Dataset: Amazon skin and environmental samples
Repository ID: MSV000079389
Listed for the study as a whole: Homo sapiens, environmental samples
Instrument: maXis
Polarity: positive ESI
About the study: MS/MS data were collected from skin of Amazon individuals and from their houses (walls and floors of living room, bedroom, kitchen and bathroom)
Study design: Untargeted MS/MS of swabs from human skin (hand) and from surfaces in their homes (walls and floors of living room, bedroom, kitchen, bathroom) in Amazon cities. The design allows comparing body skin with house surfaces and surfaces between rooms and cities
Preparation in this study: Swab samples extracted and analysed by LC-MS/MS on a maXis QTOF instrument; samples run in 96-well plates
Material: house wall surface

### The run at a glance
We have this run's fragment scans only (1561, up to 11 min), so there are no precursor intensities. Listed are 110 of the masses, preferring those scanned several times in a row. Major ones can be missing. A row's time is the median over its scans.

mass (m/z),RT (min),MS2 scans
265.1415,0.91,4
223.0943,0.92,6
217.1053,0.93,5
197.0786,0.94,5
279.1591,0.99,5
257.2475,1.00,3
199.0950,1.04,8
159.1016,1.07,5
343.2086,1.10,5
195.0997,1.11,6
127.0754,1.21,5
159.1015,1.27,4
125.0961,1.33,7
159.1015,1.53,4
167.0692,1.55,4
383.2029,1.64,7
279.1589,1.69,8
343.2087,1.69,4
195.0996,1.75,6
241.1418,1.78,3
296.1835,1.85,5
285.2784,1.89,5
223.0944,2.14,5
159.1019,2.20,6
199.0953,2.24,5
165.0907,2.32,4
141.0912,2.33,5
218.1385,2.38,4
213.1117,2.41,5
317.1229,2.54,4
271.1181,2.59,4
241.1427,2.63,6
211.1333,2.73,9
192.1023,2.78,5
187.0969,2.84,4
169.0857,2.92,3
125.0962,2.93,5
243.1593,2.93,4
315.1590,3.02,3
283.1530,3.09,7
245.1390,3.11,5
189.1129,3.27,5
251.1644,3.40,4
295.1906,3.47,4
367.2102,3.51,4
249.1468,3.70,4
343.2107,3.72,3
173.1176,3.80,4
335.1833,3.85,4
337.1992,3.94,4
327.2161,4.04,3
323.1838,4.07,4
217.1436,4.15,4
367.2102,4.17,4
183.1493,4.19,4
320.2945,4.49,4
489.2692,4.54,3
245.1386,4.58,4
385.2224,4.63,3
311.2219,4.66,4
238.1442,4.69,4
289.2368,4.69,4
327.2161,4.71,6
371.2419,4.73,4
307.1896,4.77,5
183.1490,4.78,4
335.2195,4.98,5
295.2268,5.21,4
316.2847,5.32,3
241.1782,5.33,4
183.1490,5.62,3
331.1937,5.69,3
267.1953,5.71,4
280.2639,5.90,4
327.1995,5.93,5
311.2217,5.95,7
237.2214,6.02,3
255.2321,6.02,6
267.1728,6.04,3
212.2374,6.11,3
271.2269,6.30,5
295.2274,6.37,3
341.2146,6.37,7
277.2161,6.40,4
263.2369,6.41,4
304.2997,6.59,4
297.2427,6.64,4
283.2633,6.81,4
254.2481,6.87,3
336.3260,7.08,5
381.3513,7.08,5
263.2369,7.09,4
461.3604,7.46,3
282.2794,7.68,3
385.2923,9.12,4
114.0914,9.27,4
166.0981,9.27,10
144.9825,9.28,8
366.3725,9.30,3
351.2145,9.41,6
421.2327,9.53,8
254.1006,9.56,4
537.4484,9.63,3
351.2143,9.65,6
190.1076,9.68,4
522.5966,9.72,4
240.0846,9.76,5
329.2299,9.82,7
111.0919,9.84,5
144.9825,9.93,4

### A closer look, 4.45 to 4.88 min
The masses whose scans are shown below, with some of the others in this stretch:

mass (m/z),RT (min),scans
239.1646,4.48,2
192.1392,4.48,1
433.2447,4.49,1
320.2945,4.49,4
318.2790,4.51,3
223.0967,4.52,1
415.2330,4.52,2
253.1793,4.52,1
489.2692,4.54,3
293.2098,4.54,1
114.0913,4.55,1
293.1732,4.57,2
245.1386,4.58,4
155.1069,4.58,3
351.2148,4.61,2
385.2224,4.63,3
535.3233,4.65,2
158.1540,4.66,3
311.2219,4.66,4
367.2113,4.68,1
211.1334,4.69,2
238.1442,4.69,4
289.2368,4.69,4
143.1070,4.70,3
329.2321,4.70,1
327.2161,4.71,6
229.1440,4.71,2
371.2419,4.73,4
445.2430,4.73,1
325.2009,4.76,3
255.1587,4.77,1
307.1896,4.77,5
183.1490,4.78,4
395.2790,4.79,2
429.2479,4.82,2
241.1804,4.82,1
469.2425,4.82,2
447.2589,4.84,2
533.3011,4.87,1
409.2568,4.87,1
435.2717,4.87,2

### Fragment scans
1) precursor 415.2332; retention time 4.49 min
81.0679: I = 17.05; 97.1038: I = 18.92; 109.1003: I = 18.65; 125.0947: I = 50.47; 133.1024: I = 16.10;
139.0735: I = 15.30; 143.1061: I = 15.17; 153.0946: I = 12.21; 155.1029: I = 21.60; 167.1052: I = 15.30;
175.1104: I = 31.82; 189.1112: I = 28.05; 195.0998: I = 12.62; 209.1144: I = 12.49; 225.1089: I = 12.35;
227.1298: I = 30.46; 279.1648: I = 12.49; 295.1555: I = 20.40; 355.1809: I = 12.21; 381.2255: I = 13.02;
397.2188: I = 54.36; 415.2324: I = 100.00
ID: The ion is C21H35O8+. Another ion of the same compound would help confirm this.

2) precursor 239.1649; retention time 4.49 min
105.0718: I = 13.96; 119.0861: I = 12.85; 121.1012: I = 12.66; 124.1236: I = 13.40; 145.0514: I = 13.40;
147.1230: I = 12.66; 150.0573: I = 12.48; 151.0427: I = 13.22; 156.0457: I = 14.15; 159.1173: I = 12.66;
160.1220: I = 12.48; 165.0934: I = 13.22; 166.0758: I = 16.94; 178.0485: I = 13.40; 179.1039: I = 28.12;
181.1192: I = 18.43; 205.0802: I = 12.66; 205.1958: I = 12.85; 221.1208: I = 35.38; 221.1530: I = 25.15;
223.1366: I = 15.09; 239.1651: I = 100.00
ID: Ion formula probably C14H23O3+. Some main peaks are unassigned, so the spectrum may be mixed.

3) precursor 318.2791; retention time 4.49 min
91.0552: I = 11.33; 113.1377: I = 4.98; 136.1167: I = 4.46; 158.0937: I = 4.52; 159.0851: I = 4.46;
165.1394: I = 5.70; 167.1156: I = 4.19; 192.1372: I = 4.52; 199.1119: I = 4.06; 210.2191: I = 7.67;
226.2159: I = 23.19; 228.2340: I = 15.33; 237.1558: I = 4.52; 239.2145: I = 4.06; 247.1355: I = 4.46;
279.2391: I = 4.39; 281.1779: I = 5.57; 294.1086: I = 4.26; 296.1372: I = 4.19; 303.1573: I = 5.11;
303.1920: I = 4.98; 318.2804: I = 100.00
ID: Ion formula probably C21H36NO+.

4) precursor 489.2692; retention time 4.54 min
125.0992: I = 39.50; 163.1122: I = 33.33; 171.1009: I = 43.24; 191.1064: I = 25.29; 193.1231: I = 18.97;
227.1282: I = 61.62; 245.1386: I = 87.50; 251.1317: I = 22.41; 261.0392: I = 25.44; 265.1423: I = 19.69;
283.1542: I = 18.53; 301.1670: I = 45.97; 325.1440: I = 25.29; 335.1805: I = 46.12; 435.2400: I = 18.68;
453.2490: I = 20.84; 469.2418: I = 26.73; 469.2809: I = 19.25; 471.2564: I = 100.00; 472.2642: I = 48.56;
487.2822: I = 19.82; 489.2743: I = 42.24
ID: Ion formula probably C24H41O10+. A better scan would help confirm this. Estimated probability 0.75.
Peak formulas, by exact mass:
m/z 489.2743 C24H41O10+ precursor
m/z 472.2642 C24H40O9+•
m/z 471.2564 C24H39O9+
m/z 453.2490 C24H37O8+
m/z 435.2400 C24H35O7+
m/z 283.1542 C15H23O5+
m/z 265.1423 C15H21O4+
m/z 261.0392 C13H9O6+
m/z 245.1386 C12H21O5+
m/z 227.1282 C12H19O4+
m/z 193.1231 C12H17O2+
m/z 191.1064 C12H15O2+
m/z 171.1009 C9H15O3+
m/z 163.1122 C11H15O+

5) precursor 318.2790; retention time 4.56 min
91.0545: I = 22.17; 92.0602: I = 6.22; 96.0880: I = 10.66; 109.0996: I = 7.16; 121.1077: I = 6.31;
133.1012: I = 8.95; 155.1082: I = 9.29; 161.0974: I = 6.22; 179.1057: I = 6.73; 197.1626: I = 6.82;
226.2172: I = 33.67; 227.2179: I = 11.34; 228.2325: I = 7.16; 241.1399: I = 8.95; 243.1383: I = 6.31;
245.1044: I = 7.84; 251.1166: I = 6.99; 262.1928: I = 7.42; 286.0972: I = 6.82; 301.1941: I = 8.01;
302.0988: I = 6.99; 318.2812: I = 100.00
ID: Ion formula probably C21H36NO+.

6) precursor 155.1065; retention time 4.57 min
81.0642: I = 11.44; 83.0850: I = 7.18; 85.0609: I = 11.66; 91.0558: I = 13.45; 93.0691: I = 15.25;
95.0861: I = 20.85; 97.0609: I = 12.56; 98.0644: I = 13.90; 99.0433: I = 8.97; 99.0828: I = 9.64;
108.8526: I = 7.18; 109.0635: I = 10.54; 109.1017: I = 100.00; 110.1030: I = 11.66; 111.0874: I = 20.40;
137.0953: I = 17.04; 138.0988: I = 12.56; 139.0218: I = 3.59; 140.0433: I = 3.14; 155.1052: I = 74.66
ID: The ion is C9H15O2+. Estimated probability 1.00.
Peak formulas, by exact mass:
m/z 155.1052 C9H15O2+ precursor
m/z 137.0953 C9H13O+
m/z 109.1017 C8H13+
m/z 99.0433 C5H7O2+
m/z 95.0861 C7H11+
m/z 93.0691 C7H9+
m/z 83.0850 C6H11+

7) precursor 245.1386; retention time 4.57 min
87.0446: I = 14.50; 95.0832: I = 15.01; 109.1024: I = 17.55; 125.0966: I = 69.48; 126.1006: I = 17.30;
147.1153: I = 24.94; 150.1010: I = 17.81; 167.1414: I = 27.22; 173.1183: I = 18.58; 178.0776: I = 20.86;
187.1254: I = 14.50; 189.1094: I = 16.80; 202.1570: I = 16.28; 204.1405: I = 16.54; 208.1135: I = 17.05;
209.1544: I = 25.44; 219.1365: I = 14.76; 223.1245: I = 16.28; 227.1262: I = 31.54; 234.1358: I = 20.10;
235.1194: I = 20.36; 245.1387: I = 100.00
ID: Ion formula probably C12H21O5+. Some main peaks are unassigned, so the spectrum may be mixed.

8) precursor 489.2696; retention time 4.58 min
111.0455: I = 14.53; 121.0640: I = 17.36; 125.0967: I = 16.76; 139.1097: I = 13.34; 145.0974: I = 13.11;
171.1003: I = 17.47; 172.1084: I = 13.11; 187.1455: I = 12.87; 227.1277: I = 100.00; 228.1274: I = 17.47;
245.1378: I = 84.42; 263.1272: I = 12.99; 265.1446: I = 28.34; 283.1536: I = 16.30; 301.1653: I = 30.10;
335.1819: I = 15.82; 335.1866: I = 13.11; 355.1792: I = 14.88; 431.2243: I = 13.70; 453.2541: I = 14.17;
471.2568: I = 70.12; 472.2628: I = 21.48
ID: Ion formula probably C24H41O10+. A better scan would help confirm this. Estimated probability 0.77.
Peak formulas, by exact mass:
m/z 471.2568 C24H39O9+
m/z 301.1653 C15H25O6+
m/z 283.1536 C15H23O5+
m/z 265.1446 C15H21O4+
m/z 263.1272 C15H19O4+
m/z 245.1378 C12H21O5+
m/z 227.1277 C12H19O4+
m/z 125.0967 C8H13O+
m/z 121.0640 C8H9O+

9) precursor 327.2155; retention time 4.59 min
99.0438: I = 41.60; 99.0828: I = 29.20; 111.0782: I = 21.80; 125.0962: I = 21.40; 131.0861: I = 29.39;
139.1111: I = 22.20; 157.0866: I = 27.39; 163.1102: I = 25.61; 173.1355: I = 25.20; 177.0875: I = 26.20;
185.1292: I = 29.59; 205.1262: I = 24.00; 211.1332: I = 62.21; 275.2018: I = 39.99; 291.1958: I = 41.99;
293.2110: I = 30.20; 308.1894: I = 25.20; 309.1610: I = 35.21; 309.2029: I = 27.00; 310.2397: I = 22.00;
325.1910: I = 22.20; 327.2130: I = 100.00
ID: Candidate ion formulas, none certain: C18H31O5+, score 0.58. If C18H31O5+: fragment formulas: 291.1958 C18H27O3+, 211.1332 C12H19O3+, 157.0866 C8H13O3+, 139.1111 C9H15O+, 131.0861 C10H11+, 125.0962 C8H13O+, 99.0438 C5H7O2+.

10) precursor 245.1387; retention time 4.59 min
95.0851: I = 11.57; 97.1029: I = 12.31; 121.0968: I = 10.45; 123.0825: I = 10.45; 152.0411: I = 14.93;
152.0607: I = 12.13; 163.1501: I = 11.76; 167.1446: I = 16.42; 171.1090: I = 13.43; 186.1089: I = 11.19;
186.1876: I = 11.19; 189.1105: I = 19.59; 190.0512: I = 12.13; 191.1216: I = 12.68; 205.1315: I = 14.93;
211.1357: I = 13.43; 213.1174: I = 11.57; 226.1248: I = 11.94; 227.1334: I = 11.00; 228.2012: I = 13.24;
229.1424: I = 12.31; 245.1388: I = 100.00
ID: Ion formula probably C12H21O5+. Some main peaks are unassigned, so the spectrum may be mixed.

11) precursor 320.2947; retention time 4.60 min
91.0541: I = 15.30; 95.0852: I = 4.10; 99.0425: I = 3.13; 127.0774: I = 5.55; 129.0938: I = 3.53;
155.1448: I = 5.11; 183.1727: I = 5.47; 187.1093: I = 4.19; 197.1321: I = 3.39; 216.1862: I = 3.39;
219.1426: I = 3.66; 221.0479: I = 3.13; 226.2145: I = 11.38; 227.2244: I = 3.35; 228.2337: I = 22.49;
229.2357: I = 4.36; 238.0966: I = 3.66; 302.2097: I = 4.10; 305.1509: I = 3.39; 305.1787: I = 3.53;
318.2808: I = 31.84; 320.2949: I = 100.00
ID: Ion formula probably C21H38NO+.

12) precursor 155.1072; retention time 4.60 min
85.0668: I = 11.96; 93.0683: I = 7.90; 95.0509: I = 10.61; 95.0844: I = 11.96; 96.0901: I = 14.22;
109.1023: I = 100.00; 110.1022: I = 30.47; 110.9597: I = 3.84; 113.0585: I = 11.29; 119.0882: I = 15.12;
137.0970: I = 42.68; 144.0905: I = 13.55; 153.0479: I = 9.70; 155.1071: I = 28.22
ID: The ion is C9H15O2+. A better scan would help confirm this.

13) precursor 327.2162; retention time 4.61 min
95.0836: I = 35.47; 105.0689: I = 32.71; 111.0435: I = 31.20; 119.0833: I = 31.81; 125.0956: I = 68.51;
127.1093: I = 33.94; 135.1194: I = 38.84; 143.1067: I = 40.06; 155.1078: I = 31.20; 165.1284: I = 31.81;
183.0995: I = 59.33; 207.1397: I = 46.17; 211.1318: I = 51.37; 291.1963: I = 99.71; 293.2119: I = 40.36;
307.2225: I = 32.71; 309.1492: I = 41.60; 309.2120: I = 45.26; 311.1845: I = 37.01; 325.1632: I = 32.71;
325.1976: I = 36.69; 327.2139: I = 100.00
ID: Low-mass fragments fit 165.1284 C11H17O+.

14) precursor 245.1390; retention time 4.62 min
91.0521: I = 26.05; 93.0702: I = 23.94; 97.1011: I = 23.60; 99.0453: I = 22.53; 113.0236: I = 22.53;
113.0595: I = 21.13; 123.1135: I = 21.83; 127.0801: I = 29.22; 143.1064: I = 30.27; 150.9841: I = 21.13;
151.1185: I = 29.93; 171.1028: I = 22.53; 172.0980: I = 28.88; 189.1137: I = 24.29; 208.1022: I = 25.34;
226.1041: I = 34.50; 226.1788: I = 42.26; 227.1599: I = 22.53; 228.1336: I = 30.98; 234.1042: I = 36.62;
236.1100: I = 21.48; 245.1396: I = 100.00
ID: Ion formula probably C12H21O5+. A better scan would help confirm this. Some main peaks are unassigned, so the spectrum may be mixed.

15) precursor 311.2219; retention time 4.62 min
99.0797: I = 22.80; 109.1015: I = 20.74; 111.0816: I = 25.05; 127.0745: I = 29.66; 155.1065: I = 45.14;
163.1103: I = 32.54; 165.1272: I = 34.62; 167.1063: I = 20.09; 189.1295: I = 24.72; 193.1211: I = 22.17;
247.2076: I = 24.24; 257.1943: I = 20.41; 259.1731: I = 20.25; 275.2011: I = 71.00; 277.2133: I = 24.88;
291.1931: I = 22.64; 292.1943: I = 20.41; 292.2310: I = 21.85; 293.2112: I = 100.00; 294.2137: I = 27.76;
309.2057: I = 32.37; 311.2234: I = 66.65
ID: The ion is C18H31O4+. Estimated probability 0.97.
Peak formulas, by exact mass:
m/z 311.2234 C18H31O4+ precursor
m/z 293.2112 C18H29O3+
m/z 275.2011 C18H27O2+
m/z 193.1211 C12H17O2+
m/z 167.1063 C10H15O2+
m/z 165.1272 C11H17O+
m/z 155.1065 C9H15O2+
m/z 127.0745 C7H11O2+
m/z 109.1015 C8H13+
m/z 99.0797 C6H11O+

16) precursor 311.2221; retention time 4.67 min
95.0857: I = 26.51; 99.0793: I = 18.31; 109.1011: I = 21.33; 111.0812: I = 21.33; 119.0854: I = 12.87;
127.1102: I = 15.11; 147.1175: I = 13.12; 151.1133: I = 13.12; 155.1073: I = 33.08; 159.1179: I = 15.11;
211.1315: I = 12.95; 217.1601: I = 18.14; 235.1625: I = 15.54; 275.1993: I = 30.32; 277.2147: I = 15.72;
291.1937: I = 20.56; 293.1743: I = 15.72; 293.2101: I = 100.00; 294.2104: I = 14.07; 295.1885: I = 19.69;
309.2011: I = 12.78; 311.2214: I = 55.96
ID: The ion is C18H31O4+. Estimated probability 0.98.
Peak formulas, by exact mass:
m/z 311.2214 C18H31O4+ precursor
m/z 295.1885 C17H27O4+
m/z 293.2101 C18H29O3+
m/z 275.1993 C18H27O2+
m/z 217.1601 C15H21O+
m/z 211.1315 C12H19O3+
m/z 159.1179 C12H15+
m/z 155.1073 C9H15O2+
m/z 147.1175 C11H15+
m/z 119.0854 C9H11+
m/z 111.0812 C7H11O+
m/z 109.1011 C8H13+
m/z 95.0857 C7H11+

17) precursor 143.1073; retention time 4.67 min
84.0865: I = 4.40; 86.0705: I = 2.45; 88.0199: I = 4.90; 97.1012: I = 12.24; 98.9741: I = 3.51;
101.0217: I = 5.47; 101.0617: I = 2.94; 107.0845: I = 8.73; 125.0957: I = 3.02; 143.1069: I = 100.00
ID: Ion C8H15O2+, likely [M+H]+ of C8H14O2; structure open. Estimated probability 0.95.
Peak formulas, by exact mass:
m/z 143.1069 C8H15O2+ precursor
m/z 125.0957 C8H13O+
m/z 107.0845 C8H11+
m/z 97.1012 C7H13+
Possible structures for C8H14O2 [M+H]+ (probability):
CCCC1CCCC(=O)O1, p=0.14
3,4,4-trimethyloxan-2-one, CC1C(=O)OCCC1(C)C, p=0.08
7-methyloxocan-2-one, CC1CCCCC(=O)OC1, p=0.06
gamma-Octanolactone, CCCCC1CCC(=O)O1, p=0.05
none of these, p=0.67

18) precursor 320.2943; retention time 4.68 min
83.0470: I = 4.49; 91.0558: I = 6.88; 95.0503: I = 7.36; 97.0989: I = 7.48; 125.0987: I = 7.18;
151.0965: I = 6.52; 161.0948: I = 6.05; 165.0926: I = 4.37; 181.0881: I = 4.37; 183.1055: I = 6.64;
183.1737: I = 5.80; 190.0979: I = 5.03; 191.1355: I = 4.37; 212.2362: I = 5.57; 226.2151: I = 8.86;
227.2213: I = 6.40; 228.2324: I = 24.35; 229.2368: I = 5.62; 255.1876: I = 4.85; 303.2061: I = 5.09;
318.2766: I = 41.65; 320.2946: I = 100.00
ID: Ion formula probably C21H38NO+. A better scan would help confirm this.

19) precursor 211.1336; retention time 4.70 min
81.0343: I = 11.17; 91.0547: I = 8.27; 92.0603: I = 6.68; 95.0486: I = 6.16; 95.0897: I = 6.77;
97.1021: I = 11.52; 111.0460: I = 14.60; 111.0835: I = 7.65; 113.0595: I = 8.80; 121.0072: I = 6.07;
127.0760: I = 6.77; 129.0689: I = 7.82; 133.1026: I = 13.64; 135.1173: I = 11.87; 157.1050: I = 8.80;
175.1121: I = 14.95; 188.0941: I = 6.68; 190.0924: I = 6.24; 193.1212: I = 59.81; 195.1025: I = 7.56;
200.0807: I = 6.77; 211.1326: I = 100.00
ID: The ion is C12H19O3+. Estimated probability 0.99.
Peak formulas, by exact mass:
m/z 211.1326 C12H19O3+ precursor
m/z 195.1025 C11H15O3+
m/z 193.1212 C12H17O2+
m/z 175.1121 C12H15O+
m/z 135.1173 C10H15+
m/z 129.0689 C10H9+
m/z 127.0760 C7H11O2+
m/z 113.0595 C6H9O2+
m/z 97.1021 C7H13+
m/z 95.0486 C6H7O+
m/z 91.0547 C7H7+
m/z 81.0343 C5H5O+

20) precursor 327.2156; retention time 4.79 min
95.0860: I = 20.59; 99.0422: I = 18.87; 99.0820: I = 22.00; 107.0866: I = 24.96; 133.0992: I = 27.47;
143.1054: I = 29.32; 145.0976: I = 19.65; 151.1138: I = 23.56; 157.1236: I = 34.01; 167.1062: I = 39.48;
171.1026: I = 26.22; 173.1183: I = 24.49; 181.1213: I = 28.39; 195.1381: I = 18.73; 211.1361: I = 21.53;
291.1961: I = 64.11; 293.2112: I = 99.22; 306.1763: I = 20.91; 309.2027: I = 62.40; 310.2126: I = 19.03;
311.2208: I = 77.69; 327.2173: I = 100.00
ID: Ion formula probably C18H31O5+. A better scan would help confirm this.

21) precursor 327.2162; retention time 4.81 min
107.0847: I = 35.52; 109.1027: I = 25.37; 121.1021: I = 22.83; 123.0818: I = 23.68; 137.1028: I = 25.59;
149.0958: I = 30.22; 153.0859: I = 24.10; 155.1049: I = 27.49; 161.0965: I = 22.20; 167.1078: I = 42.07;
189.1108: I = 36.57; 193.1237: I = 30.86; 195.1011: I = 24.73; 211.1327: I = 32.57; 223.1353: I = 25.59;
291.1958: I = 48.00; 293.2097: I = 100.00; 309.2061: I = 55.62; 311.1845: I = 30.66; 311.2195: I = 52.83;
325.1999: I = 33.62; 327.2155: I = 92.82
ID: Ion formula probably C18H31O5+.

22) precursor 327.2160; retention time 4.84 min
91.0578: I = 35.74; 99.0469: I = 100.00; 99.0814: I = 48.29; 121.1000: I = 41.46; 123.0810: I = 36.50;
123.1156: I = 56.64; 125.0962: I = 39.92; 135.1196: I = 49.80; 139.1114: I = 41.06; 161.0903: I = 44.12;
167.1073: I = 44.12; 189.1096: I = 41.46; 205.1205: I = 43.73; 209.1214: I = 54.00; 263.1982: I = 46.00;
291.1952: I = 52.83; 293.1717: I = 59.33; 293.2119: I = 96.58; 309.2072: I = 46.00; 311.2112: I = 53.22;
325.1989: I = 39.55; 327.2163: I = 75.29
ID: Ion formula probably C18H31O5+.

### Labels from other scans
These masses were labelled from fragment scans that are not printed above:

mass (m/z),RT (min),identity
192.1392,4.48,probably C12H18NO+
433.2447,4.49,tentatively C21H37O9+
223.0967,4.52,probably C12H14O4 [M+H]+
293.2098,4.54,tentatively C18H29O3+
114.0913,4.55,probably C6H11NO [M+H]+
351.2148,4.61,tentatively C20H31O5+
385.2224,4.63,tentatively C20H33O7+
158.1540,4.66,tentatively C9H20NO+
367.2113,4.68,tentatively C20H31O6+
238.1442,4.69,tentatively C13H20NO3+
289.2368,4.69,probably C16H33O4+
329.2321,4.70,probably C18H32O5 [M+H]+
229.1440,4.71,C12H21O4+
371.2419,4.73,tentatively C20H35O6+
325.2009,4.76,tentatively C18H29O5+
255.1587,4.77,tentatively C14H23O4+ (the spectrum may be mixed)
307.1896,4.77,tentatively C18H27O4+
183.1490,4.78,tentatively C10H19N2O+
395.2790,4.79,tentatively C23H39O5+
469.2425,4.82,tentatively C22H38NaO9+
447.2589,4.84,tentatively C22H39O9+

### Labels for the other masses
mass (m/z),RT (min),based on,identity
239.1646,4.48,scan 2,tentatively C14H23O3+ (the spectrum may be mixed)
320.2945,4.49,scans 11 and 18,tentatively C21H38NO+
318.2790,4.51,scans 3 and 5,tentatively C21H36NO+
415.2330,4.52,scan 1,probably C21H35O8+
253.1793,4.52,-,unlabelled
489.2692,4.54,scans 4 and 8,tentatively C24H41O10+
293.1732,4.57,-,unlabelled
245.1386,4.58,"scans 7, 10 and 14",tentatively C12H21O5+ (the spectrum may be mixed)
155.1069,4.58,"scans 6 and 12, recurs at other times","C9H15O2+ (perhaps background, or a peak's tail)"
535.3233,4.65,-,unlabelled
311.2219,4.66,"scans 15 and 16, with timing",probably [M+H-H2O]+ of the molecule that gives 329.2321 (C18H32O5)
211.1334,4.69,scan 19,C12H19O3+
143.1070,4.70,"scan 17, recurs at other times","probably C8H14O2 [M+H]+ (perhaps background, or a peak's tail)"
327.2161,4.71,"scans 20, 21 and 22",tentatively C18H31O5+
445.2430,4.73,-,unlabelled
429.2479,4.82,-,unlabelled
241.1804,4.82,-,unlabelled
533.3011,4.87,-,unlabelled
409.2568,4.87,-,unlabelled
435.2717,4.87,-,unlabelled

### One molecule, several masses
- At 4.70 min, 2 masses probably come from one molecule, C18H32O5: 329.2321 [M+H]+ and 311.2219 [M+H-H2O]+.